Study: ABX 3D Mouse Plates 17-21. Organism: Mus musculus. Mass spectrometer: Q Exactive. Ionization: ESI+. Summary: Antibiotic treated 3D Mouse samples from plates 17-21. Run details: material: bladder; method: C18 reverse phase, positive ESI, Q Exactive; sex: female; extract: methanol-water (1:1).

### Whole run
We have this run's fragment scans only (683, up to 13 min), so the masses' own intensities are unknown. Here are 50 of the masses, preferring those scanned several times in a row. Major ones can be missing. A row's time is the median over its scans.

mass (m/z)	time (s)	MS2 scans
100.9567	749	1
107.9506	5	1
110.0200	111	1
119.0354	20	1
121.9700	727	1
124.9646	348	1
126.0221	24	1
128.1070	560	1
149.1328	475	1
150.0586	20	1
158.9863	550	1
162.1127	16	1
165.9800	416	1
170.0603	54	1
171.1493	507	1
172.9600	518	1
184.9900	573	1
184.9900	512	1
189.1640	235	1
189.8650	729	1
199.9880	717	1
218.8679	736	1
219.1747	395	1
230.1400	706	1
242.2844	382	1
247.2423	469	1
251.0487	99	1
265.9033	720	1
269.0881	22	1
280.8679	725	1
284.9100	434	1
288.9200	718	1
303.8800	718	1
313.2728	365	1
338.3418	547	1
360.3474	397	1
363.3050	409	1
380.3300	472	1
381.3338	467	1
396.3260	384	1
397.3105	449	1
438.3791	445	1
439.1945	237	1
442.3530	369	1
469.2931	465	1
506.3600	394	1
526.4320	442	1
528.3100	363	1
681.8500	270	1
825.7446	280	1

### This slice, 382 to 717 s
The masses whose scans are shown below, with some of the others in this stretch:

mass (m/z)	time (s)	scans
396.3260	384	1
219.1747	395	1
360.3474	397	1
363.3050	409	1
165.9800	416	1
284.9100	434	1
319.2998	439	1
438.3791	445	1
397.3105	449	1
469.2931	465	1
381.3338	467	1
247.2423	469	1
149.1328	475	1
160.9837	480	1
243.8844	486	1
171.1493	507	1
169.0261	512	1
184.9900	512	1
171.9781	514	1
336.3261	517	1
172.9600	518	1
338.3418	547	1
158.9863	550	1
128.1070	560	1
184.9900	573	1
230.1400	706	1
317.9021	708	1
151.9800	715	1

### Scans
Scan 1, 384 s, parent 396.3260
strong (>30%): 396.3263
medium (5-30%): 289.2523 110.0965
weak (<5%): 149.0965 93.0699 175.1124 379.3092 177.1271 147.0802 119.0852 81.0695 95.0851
Best ion formula, uncertain: C27H42NO+. (p = 0.67).
Peaks: 396.3263 C27H42NO+ precursor; 289.2523 C20H33O+; 177.1271 C12H17O+; 175.1124 C12H15O+; 149.0965 C10H13O+; 147.0802 C10H11O+; 119.0852 C9H11+; 110.0965 C7H12N+; 95.0851 C7H11+; 93.0699 C7H9+; 81.0695 C6H9+

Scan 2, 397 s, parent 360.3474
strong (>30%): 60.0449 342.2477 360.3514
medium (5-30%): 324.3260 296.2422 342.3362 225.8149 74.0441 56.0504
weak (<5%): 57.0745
The ion is C21H46NO3+. (p = 0.94).
Peaks: 360.3514 C21H46NO3+ precursor; 342.3362 C21H44NO2+ (loss of H2O); 324.3260 C21H42NO+ (loss of 2 H2O); 60.0449 C2H6NO+; 56.0504 C3H6N+

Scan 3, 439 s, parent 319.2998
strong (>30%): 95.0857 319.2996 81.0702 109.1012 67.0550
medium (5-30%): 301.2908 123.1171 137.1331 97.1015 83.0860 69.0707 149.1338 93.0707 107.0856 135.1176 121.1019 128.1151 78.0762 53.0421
Likely formula C22H40O2 ([M+H-H2O]+, ion C22H39O+). (p = 0.82). Likely class: Fatty Acyls.
Peaks: 319.2996 C22H39O+ precursor; 137.1331 C10H17+; 135.1176 C10H15+; 123.1171 C9H15+; 121.1019 C9H13+; 109.1012 C8H13+; 107.0856 C8H11+; 97.1015 C7H13+; 95.0857 C7H11+; 93.0707 C7H9+; 83.0860 C6H11+; 81.0702 C6H9+; 69.0707 C5H9+; 67.0550 C5H7+

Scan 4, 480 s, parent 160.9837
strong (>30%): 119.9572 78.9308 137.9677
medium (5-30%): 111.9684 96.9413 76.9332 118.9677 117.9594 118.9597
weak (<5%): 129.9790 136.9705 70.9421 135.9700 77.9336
Likely inorganic or metal-containing ion. (p = 0.80)

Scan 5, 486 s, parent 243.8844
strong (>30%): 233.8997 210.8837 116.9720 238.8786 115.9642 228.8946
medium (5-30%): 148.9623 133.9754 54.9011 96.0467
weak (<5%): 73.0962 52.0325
Likely inorganic or metal-containing ion. (p = 0.80)

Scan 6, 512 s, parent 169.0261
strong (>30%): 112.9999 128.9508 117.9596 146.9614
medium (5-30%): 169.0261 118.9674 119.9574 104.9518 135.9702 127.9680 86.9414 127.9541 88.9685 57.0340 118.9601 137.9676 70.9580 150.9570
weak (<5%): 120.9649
Best ion formula, uncertain: C4H10O5P+. The call may need more than this one scan. Some main peaks are unassigned, so the spectrum may be mixed.

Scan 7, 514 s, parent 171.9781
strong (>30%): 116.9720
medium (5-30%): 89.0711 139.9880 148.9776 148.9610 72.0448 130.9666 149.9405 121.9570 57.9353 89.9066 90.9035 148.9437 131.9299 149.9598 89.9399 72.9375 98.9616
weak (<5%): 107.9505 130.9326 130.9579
Likely inorganic or metal-containing ion. (p = 0.80)

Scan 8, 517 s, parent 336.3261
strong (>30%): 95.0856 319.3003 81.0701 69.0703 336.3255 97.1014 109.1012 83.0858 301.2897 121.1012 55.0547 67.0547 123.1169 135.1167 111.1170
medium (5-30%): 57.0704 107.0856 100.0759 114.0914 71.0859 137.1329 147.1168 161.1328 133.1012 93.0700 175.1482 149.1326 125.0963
A weak lead: FA 22:2 amide, C22H41NO, [M+H]+. (p = 0.91).
Peaks: 336.3255 C22H42NO+ precursor; 319.3003 C22H39O+ (loss of NH3); 301.2897 C22H37+ (loss of H2O + NH3); 175.1482 C13H19+; 161.1328 C12H17+; 149.1326 C11H17+; 147.1168 C11H15+; 137.1329 C10H17+; 135.1167 C10H15+; 133.1012 C10H13+; 125.0963 C8H13O+; 123.1169 C9H15+; 121.1012 C9H13+; 114.0914 C6H12NO+; 111.1170 C8H15+; 109.1012 C8H13+; 107.0856 C8H11+; 100.0759 C5H10NO+; 97.1014 C7H13+; 95.0856 C7H11+; 93.0700 C7H9+; 83.0858 C6H11+; 81.0701 C6H9+; 71.0859 C5H11+; 69.0703 C5H9+; 67.0547 C5H7+; 57.0704 C4H9+; 55.0547 C4H7+

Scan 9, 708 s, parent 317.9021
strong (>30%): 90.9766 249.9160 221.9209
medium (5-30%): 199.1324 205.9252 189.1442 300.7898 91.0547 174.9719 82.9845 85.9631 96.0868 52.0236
Likely inorganic or metal-containing ion. (p = 0.80)

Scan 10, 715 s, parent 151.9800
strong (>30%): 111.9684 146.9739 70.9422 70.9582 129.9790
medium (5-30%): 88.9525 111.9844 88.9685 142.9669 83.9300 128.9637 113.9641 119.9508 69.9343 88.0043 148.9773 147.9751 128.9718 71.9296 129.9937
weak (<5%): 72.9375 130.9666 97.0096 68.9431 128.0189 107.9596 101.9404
Likely inorganic or metal-containing ion. (p = 0.80)

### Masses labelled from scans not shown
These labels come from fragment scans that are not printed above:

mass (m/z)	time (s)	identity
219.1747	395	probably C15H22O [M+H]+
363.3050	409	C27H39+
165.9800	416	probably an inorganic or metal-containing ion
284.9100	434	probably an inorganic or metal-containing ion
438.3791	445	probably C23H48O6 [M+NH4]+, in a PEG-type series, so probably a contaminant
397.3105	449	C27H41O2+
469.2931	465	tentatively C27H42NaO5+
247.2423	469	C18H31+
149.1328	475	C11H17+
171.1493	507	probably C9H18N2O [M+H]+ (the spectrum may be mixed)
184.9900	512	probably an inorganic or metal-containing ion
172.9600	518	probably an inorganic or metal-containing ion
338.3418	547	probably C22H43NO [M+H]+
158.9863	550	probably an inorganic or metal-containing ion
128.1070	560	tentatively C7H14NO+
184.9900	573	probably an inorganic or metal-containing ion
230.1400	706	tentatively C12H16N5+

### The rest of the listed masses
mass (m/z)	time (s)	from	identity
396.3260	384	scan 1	tentatively C27H42NO+
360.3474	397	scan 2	C21H46NO3+
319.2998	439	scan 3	probably C22H40O2 [M+H-H2O]+
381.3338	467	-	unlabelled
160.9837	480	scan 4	probably an inorganic or metal-containing ion
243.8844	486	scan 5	probably an inorganic or metal-containing ion
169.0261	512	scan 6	tentatively C4H10O5P+ (the spectrum may be mixed)
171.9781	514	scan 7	probably an inorganic or metal-containing ion
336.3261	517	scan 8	tentatively FA 22:2 amide, C22H41NO [M+H]+, usually a lab contaminant
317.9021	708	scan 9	probably an inorganic or metal-containing ion
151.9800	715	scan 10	probably an inorganic or metal-containing ion